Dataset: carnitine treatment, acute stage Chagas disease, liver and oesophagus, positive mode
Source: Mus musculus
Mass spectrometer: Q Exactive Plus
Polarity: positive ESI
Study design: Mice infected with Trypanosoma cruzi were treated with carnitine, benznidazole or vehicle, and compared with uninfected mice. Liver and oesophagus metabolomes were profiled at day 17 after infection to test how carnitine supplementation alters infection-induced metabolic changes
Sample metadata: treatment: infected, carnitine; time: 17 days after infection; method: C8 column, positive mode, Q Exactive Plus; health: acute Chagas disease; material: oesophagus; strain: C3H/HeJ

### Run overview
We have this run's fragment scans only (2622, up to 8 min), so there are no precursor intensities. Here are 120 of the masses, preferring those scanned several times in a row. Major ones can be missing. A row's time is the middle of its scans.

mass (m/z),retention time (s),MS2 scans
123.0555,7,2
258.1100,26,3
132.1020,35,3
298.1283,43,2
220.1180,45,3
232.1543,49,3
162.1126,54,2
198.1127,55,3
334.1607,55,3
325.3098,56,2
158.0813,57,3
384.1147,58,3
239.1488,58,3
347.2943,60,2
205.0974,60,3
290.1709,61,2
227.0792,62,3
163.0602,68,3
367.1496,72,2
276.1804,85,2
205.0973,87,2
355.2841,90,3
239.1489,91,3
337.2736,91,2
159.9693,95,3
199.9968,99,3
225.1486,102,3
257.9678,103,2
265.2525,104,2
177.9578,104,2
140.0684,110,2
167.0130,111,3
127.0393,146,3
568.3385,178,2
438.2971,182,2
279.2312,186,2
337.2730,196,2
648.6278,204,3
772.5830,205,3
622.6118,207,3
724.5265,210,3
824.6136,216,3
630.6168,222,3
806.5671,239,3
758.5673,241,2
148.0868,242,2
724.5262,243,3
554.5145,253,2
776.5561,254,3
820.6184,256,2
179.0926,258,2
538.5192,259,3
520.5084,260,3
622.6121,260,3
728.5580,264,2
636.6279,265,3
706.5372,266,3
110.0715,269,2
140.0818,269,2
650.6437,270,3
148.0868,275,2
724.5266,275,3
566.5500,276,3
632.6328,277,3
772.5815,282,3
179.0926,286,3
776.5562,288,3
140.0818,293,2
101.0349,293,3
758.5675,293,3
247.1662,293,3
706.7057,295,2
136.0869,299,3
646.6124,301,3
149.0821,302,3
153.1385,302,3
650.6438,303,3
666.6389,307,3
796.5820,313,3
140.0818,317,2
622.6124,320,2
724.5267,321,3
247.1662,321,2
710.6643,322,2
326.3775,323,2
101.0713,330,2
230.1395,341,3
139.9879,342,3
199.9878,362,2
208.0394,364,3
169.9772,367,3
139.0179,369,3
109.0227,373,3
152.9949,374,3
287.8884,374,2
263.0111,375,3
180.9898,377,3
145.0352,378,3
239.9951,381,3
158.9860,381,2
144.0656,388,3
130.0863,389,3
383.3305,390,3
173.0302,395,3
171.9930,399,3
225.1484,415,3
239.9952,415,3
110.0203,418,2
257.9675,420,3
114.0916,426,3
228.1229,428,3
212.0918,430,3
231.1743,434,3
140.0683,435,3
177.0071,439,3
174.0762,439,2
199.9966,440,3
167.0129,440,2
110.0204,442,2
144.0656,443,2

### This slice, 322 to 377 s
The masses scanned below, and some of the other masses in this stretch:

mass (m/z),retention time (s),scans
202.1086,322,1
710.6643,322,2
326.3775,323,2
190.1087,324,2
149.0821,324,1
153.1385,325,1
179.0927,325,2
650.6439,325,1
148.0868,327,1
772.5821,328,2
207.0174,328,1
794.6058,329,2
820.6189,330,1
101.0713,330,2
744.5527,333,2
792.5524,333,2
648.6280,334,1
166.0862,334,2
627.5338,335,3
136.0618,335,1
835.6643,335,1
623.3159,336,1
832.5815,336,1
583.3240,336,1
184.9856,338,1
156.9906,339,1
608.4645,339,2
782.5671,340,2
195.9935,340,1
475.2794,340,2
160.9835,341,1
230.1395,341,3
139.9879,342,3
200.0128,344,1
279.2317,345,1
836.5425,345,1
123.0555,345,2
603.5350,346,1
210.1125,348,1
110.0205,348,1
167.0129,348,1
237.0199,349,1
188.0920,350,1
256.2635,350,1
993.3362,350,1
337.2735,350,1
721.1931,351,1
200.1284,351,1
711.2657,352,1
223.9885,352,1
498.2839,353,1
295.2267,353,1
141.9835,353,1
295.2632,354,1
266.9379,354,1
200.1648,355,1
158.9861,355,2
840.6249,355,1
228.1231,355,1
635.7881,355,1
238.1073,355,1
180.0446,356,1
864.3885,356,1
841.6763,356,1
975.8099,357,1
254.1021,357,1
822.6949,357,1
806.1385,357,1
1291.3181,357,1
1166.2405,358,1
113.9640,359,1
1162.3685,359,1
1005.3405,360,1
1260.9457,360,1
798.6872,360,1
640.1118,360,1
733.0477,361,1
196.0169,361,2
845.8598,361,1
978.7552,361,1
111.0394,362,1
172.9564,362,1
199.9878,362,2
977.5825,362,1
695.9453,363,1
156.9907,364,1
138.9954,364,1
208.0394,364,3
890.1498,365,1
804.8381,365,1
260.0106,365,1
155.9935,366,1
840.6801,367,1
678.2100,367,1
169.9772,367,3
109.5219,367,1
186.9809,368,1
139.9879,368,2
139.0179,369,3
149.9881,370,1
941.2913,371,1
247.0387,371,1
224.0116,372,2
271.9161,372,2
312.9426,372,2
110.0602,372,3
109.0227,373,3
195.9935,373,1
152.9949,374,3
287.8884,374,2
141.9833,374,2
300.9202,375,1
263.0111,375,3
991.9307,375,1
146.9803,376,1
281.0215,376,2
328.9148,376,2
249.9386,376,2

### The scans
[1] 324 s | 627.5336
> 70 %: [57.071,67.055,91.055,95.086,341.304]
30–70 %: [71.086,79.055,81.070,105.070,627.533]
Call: Tentative composition C41H71O4+.

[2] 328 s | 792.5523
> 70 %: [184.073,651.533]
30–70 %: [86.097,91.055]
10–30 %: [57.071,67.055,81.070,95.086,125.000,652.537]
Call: Tentative composition C45H79NO8P+. Likely class: Glycerophospholipids.

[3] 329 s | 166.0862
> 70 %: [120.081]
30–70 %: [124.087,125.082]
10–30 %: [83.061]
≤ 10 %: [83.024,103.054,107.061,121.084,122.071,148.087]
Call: Neutral losses: CH2O2 to 120.081. Likely Phenylalanine, NC(Cc1ccccc1)C(=O)O (C9H11NO2, [M+H]+).

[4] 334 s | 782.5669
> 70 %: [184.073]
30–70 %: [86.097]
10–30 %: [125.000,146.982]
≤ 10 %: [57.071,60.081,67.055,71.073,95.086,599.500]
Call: Ion formula C42H82NNaO8P+; adduct and structure open. Likely class: Glycerophospholipids.

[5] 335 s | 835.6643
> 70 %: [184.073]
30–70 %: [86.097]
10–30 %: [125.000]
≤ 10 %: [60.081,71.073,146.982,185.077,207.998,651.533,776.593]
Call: Ion formula C47H93N2NaO6P+; adduct and structure open. Likely class: Sphingolipids.

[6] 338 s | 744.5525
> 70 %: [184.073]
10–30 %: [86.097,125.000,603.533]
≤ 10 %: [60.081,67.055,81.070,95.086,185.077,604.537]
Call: Ion formula C41H79NO8P+; adduct and structure open. Likely class: Glycerophospholipids.

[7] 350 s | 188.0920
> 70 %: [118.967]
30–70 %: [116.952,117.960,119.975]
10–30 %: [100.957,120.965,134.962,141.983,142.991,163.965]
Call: Tentative composition C8H14NO4+. This ion alone may not settle the call. Much of the strong signal is not assigned to this ion.

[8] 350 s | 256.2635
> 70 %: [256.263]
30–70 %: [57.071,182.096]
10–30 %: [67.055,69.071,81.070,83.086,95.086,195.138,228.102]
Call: Tentative composition C16H34NO+.

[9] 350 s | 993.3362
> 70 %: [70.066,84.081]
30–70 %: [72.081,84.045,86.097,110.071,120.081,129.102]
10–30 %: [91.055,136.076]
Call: Small ions: 120.081 C8H10N+, 110.071 C5H8N3+, 86.097 C5H12N+, 84.081 C5H10N+, 70.066 C4H8N+. Commonly read as 120.081 (phenylalanine immonium), 110.071 (histidine immonium), 86.097 (leucine or isoleucine immonium), though other structures fit. No formula scored well. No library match.

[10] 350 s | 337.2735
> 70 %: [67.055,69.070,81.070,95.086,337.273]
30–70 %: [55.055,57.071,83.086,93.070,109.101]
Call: Formula only (level 4): ion C21H37O3+; adduct uncertain.

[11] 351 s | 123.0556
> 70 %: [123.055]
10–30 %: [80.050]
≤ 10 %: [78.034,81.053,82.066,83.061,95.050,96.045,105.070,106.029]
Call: Neutral losses: HCN to 96.045, HNCO to 80.050. [M+H]+ of C6H6N2O; a weak lead is Nicotinamide, NC(=O)c1cccnc1 or something close to it. Likely class: Pyridines and derivatives.
Possible structures for C6H6N2O [M+H]+ (probability):
  Nicotinamide, NC(=O)c1cccnc1, p=0.40
  other, p=0.60

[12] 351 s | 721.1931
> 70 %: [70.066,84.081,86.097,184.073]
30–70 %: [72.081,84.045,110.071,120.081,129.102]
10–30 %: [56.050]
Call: Small ions: 110.071 C5H8N3+, 86.097 C5H12N+, 84.081 C5H10N+, 84.045 C4H6NO+, 70.066 C4H8N+. Commonly read as 110.071 (histidine immonium), 84.081 (lysine or pipecolate immonium), 84.045 (glutamate or glutamine fragment), though other structures fit. No formula scored well. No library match.

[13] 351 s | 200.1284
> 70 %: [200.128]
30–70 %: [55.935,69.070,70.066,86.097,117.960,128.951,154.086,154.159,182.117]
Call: Neutral losses: H2O to 182.117, C2H6O to 154.086. Ion C10H18NO3+, likely [M+H]+ of C10H17NO3; structure open.

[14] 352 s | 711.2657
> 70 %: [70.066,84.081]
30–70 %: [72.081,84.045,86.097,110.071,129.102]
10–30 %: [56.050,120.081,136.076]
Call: Small ions: 110.071 C5H8N3+, 86.097 C5H12N+, 84.081 C5H10N+, 84.045 C4H6NO+, 70.066 C4H8N+. Commonly read as 110.071 (histidine immonium), 84.081 (lysine or pipecolate immonium), 84.045 (glutamate or glutamine fragment), though other structures fit. No formula scored well. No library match.

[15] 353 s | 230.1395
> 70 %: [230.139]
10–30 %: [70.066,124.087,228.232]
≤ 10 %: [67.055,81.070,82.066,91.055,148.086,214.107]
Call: Tentative composition C11H20NO4+. This scan alone may not settle the call.

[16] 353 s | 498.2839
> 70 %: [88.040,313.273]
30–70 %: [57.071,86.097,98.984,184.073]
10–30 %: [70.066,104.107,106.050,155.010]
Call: Tentatively the lipid LPS 16:0 (C22H44NO9P, [M+H]+).

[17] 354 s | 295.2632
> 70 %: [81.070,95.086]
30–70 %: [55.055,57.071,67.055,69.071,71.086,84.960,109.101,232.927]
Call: Small ions: 95.086 C7H11+, 81.070 C6H9+, 69.071 C5H9+, 67.055 C5H7+, 57.071 C4H9+. No formula scored well. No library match.

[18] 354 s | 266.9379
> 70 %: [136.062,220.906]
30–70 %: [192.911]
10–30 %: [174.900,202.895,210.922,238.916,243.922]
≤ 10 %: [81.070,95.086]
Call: Reads as inorganic or metal-containing ion. This scan alone may not settle the call.

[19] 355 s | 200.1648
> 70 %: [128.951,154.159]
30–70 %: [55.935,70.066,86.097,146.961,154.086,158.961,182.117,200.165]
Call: Neutral losses: CH2O2 to 154.159. Ion C11H22NO2+, likely [M+H]+ of C11H21NO2; structure open. This scan alone may not settle the call.

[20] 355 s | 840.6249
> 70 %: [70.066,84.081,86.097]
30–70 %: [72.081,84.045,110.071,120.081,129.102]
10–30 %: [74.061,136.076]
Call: Small ions: 110.071 C5H8N3+, 86.097 C5H12N+, 84.081 C5H10N+, 84.045 C4H6NO+, 70.066 C4H8N+. Commonly read as 110.071 (histidine immonium), 86.097 (leucine or isoleucine immonium), 84.081 (lysine or pipecolate immonium), though other structures fit. No formula scored well. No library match.

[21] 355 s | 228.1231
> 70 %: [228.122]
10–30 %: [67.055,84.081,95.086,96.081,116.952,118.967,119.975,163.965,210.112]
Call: Neutral losses: C5H8O4 to 96.081. Ion formula C11H18NO4+; adduct and structure open. This scan alone may not settle the call.

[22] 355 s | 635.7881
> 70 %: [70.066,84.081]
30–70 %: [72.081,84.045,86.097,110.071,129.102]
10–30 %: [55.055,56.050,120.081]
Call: Small ions: 110.071 C5H8N3+, 86.097 C5H12N+, 84.081 C5H10N+, 72.081 C4H10N+, 70.066 C4H8N+. Commonly read as 110.071 (histidine immonium), 84.081 (lysine or pipecolate immonium), 70.066 (proline immonium), though other structures fit. No formula scored well. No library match.

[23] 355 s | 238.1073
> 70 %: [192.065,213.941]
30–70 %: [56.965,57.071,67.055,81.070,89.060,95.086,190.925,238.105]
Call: Ion formula C12H16NO4+; adduct and structure open.

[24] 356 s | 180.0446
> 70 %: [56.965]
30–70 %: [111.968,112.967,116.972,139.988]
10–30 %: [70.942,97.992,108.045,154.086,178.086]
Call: Reads as inorganic or metal-containing ion. This scan alone may not settle the call.

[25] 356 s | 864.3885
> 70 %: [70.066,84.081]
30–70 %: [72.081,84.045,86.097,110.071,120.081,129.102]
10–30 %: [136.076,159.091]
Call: Small ions: 110.071 C5H8N3+, 86.097 C5H12N+, 84.081 C5H10N+, 84.045 C4H6NO+, 70.066 C4H8N+. Commonly read as 110.071 (histidine immonium), 86.097 (leucine or isoleucine immonium), 84.081 (lysine or pipecolate immonium), though other structures fit. No formula scored well. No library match.

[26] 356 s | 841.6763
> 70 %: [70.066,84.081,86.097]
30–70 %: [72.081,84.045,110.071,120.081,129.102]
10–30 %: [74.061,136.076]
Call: Small ions: 120.081 C8H10N+, 86.097 C5H12N+, 84.081 C5H10N+, 84.045 C4H6NO+, 70.066 C4H8N+. Commonly read as 120.081 (phenylalanine immonium), 86.097 (leucine or isoleucine immonium), 84.081 (lysine or pipecolate immonium), though other structures fit. No formula scored well. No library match.

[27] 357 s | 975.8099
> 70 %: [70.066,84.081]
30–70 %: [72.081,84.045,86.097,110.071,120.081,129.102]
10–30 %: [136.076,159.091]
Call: Small ions: 110.071 C5H8N3+, 86.097 C5H12N+, 84.081 C5H10N+, 84.045 C4H6NO+, 70.066 C4H8N+. Commonly read as 110.071 (histidine immonium), 86.097 (leucine or isoleucine immonium), 84.081 (lysine or pipecolate immonium), though other structures fit. No formula scored well. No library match.

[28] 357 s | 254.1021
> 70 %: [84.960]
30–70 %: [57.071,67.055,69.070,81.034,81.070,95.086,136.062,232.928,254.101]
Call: Tentative composition C12H16NO5+. The call may need more than this one scan.

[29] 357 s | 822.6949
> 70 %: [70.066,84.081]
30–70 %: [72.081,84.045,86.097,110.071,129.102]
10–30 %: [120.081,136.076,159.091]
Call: Small ions: 110.071 C5H8N3+, 86.097 C5H12N+, 84.081 C5H10N+, 84.045 C4H6NO+, 70.066 C4H8N+. Commonly read as 110.071 (histidine immonium), 86.097 (leucine or isoleucine immonium), 84.081 (lysine or pipecolate immonium), though other structures fit. No formula scored well. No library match.

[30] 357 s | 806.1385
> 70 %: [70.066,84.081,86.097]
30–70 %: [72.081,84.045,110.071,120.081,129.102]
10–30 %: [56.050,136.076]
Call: Small ions: 110.071 C5H8N3+, 86.097 C5H12N+, 84.081 C5H10N+, 84.045 C4H6NO+, 70.066 C4H8N+. Commonly read as 110.071 (histidine immonium), 84.081 (lysine or pipecolate immonium), 84.045 (glutamate or glutamine fragment), though other structures fit. No formula scored well. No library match.

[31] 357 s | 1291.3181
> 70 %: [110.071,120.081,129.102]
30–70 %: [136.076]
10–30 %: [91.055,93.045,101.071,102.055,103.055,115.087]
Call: Small ions: 120.081 C8H10N+, 110.071 C5H8N3+, 103.055 C8H7+, 93.045 C5H5N2+, 91.055 C7H7+. Commonly read as 120.081 (phenylalanine immonium), 110.071 (histidine immonium), 91.055 (benzyl or tropylium), though other structures fit. No formula scored well. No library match.

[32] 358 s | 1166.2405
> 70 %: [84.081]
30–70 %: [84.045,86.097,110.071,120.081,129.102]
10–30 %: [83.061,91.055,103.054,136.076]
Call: Small ions: 120.081 C8H10N+, 110.071 C5H8N3+, 86.097 C5H12N+, 84.081 C5H10N+, 84.045 C4H6NO+. Commonly read as 120.081 (phenylalanine immonium), 110.071 (histidine immonium), 86.097 (leucine or isoleucine immonium), though other structures fit. No formula scored well. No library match.

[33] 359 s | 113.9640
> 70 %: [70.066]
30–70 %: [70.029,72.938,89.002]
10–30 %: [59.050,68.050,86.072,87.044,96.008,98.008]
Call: No formula scored well. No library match.

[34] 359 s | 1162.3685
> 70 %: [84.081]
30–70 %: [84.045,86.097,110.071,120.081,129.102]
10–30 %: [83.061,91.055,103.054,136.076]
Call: Small ions: 120.081 C8H10N+, 110.071 C5H8N3+, 86.097 C5H12N+, 84.081 C5H10N+, 84.045 C4H6NO+. Commonly read as 120.081 (phenylalanine immonium), 110.071 (histidine immonium), 86.097 (leucine or isoleucine immonium), though other structures fit. No formula scored well. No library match.

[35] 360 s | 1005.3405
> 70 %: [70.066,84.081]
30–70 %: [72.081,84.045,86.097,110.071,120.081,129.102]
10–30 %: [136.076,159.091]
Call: Small ions: 120.081 C8H10N+, 110.071 C5H8N3+, 86.097 C5H12N+, 84.081 C5H10N+, 70.066 C4H8N+. Commonly read as 120.081 (phenylalanine immonium), 110.071 (histidine immonium), 86.097 (leucine or isoleucine immonium), though other structures fit. No formula scored well. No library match.

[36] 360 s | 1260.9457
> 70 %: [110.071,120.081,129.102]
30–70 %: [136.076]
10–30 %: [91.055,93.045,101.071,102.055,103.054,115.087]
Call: Small ions: 120.081 C8H10N+, 110.071 C5H8N3+, 103.054 C8H7+, 102.055 C4H8NO2+, 91.055 C7H7+. Commonly read as 120.081 (phenylalanine immonium), 110.071 (histidine immonium), 91.055 (benzyl or tropylium), though other structures fit. No formula scored well. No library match.

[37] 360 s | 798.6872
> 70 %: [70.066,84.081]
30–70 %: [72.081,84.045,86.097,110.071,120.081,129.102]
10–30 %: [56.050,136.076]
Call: Small ions: 110.071 C5H8N3+, 86.097 C5H12N+, 84.081 C5H10N+, 84.045 C4H6NO+, 70.066 C4H8N+. Commonly read as 110.071 (histidine immonium), 86.097 (leucine or isoleucine immonium), 84.081 (lysine or pipecolate immonium), though other structures fit. No formula scored well. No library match.

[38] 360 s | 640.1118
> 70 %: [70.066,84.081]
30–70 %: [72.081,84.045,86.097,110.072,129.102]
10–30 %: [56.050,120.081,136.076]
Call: Small ions: 110.072 C5H8N3+, 86.097 C5H12N+, 84.081 C5H10N+, 84.045 C4H6NO+, 70.066 C4H8N+. Commonly read as 110.072 (histidine immonium), 84.081 (lysine or pipecolate immonium), 84.045 (glutamate or glutamine fragment), though other structures fit. No formula scored well. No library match.

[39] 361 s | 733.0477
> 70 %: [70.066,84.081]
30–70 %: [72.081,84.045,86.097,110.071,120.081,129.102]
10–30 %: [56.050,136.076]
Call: Small ions: 110.071 C5H8N3+, 86.097 C5H12N+, 84.081 C5H10N+, 72.081 C4H10N+, 70.066 C4H8N+. Commonly read as 110.071 (histidine immonium), 84.081 (lysine or pipecolate immonium), 70.066 (proline immonium), though other structures fit. No formula scored well. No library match.

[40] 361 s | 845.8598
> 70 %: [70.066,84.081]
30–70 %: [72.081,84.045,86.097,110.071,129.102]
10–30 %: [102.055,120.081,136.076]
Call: Small ions: 110.071 C5H8N3+, 86.097 C5H12N+, 84.081 C5H10N+, 84.045 C4H6NO+, 70.066 C4H8N+. Commonly read as 110.071 (histidine immonium), 86.097 (leucine or isoleucine immonium), 84.081 (lysine or pipecolate immonium), though other structures fit. No formula scored well. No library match.

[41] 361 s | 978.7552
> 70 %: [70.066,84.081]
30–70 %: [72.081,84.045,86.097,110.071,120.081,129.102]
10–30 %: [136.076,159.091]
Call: Small ions: 110.071 C5H8N3+, 86.097 C5H12N+, 84.081 C5H10N+, 84.045 C4H6NO+, 70.066 C4H8N+. Commonly read as 110.071 (histidine immonium), 86.097 (leucine or isoleucine immonium), 84.081 (lysine or pipecolate immonium), though other structures fit. No formula scored well. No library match.

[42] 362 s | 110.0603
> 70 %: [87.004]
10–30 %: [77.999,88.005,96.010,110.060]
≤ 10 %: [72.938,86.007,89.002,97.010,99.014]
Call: Ion formula C6H8NO+; adduct and structure open. This scan alone may not settle the call. Much of the strong signal is not assigned to this ion.

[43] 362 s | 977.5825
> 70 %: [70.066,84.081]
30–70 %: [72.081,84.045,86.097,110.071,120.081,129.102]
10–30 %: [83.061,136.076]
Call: Small ions: 110.071 C5H8N3+, 86.097 C5H12N+, 84.081 C5H10N+, 84.045 C4H6NO+, 70.066 C4H8N+. Commonly read as 110.071 (histidine immonium), 86.097 (leucine or isoleucine immonium), 84.081 (lysine or pipecolate immonium), though other structures fit. No formula scored well. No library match.

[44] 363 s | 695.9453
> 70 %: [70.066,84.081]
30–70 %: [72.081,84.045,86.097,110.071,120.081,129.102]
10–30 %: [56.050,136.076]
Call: Small ions: 86.097 C5H12N+, 84.081 C5H10N+, 84.045 C4H6NO+, 72.081 C4H10N+, 70.066 C4H8N+. Commonly read as 86.097 (leucine or isoleucine immonium), 84.081 (lysine or pipecolate immonium), 84.045 (glutamate or glutamine fragment), though other structures fit. No formula scored well. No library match.

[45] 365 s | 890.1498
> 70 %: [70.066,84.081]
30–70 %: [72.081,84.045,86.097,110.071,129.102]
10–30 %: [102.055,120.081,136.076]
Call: Small ions: 110.071 C5H8N3+, 86.097 C5H12N+, 84.081 C5H10N+, 84.045 C4H6NO+, 70.066 C4H8N+. Commonly read as 110.071 (histidine immonium), 86.097 (leucine or isoleucine immonium), 84.081 (lysine or pipecolate immonium), though other structures fit. No formula scored well. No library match.

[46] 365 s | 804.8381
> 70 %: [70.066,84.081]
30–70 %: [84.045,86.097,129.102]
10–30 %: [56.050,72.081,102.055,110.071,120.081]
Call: Small ions: 120.081 C8H10N+, 86.097 C5H12N+, 84.081 C5H10N+, 84.045 C4H6NO+, 70.066 C4H8N+. Commonly read as 120.081 (phenylalanine immonium), 86.097 (leucine or isoleucine immonium), 84.081 (lysine or pipecolate immonium), though other structures fit. No formula scored well. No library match.

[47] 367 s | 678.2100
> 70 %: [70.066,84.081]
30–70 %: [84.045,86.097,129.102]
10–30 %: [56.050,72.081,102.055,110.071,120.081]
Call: Small ions: 86.097 C5H12N+, 84.081 C5H10N+, 84.045 C4H6NO+, 72.081 C4H10N+, 70.066 C4H8N+. Commonly read as 86.097 (leucine or isoleucine immonium), 84.081 (lysine or pipecolate immonium), 84.045 (glutamate or glutamine fragment), though other structures fit. No formula scored well. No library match.

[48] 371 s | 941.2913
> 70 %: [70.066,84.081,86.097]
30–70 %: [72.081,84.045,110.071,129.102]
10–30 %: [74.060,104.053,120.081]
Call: Small ions: 110.071 C5H8N3+, 86.097 C5H12N+, 84.081 C5H10N+, 84.045 C4H6NO+, 70.066 C4H8N+. Commonly read as 110.071 (histidine immonium), 86.097 (leucine or isoleucine immonium), 84.081 (lysine or pipecolate immonium), though other structures fit. No formula scored well. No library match.

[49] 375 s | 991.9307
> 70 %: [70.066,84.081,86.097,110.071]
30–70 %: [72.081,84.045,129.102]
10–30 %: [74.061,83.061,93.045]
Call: Small ions: 110.071 C5H8N3+, 86.097 C5H12N+, 84.081 C5H10N+, 84.045 C4H6NO+, 70.066 C4H8N+. Commonly read as 110.071 (histidine immonium), 86.097 (leucine or isoleucine immonium), 84.081 (lysine or pipecolate immonium), though other structures fit. No formula scored well. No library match.

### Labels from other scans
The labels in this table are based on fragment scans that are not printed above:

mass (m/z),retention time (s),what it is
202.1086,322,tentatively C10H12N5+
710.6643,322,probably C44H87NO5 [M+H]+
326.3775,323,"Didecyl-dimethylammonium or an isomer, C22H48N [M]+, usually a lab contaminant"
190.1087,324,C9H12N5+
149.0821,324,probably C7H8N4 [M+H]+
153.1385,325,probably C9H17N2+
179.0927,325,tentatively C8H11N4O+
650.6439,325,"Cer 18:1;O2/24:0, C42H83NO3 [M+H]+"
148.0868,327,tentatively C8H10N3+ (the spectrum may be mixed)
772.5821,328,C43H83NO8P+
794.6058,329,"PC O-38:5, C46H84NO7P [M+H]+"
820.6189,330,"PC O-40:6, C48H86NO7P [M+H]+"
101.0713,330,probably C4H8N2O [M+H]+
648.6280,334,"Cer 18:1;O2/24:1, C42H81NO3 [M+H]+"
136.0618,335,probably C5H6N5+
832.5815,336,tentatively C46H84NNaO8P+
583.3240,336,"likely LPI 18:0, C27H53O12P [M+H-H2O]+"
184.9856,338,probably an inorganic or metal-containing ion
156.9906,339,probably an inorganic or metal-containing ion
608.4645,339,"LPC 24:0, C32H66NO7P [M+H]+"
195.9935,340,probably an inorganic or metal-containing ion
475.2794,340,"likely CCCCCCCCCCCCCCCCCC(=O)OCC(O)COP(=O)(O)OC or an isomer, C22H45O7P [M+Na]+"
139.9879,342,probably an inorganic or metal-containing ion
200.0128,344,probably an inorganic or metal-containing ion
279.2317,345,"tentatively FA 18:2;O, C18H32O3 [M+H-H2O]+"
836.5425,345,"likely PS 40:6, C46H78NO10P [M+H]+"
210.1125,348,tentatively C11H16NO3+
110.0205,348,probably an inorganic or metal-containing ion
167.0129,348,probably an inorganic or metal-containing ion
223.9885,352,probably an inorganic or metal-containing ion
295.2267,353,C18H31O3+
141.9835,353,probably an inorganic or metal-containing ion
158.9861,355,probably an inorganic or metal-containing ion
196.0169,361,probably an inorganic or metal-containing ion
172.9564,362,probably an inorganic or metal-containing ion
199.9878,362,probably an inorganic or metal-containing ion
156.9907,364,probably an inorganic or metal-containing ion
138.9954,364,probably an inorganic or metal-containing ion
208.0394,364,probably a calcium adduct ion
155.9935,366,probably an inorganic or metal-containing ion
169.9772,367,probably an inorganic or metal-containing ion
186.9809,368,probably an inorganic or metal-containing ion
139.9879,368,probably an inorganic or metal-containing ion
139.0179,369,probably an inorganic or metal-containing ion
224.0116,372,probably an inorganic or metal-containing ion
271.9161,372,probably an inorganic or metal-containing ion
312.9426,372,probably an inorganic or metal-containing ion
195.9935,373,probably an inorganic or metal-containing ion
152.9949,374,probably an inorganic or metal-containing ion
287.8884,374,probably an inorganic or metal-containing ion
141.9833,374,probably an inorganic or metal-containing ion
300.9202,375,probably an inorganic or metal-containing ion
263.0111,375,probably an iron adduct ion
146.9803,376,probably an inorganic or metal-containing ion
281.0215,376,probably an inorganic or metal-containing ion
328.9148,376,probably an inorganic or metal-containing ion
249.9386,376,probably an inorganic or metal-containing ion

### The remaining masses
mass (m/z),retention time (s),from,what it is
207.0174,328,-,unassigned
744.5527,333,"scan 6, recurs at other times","C41H79NO8P+ (perhaps background, or a peak's tail)"
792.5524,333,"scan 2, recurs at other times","tentatively C45H79NO8P+ (perhaps background, or a peak's tail)"
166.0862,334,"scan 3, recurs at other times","likely Phenylalanine, C9H11NO2 [M+H]+ (perhaps background, or a peak's tail)"
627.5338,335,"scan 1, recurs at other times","tentatively C41H71O4+ (perhaps background, or a peak's tail)"
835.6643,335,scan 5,C47H93N2NaO6P+
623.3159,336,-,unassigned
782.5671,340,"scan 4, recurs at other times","C42H82NNaO8P+ (perhaps background, or a peak's tail)"
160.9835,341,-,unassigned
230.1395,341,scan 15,tentatively C11H20NO4+
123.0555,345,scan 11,"tentatively Nicotinamide or an isomer, C6H6N2O [M+H]+"
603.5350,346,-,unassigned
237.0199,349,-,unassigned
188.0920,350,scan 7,tentatively C8H14NO4+ (the spectrum may be mixed)
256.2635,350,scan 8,tentatively C16H34NO+
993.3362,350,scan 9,unassigned
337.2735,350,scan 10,C21H37O3+
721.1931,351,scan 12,unassigned
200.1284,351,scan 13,probably C10H17NO3 [M+H]+
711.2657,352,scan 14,unassigned
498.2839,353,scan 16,"tentatively LPS 16:0, C22H44NO9P [M+H]+"
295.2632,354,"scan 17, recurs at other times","unassigned (perhaps background, or a peak's tail)"
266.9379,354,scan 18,probably an inorganic or metal-containing ion
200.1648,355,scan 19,probably C11H21NO2 [M+H]+
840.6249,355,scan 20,unassigned
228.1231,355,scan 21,probably C11H18NO4+
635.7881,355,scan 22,unassigned
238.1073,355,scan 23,C12H16NO4+
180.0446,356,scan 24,probably an inorganic or metal-containing ion
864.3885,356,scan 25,unassigned
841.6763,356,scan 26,unassigned
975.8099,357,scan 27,unassigned
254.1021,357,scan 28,tentatively C12H16NO5+
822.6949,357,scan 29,unassigned
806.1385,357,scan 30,unassigned
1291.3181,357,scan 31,unassigned
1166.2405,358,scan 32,unassigned
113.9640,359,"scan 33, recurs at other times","unassigned (perhaps background, or a peak's tail)"
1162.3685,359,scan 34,unassigned
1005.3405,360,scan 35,unassigned
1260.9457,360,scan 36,unassigned
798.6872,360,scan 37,unassigned
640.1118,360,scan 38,unassigned
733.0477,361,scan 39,unassigned
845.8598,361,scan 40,unassigned
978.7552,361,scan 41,unassigned
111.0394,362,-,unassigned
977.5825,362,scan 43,unassigned
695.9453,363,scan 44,unassigned
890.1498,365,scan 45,unassigned
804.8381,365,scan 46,unassigned
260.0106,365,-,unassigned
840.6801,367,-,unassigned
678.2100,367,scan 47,unassigned
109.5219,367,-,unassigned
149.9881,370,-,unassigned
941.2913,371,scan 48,unassigned
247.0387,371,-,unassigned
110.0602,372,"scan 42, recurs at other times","probably C6H8NO+ (the spectrum may be mixed) (perhaps background, or a peak's tail)"
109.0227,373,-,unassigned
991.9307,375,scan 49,unassigned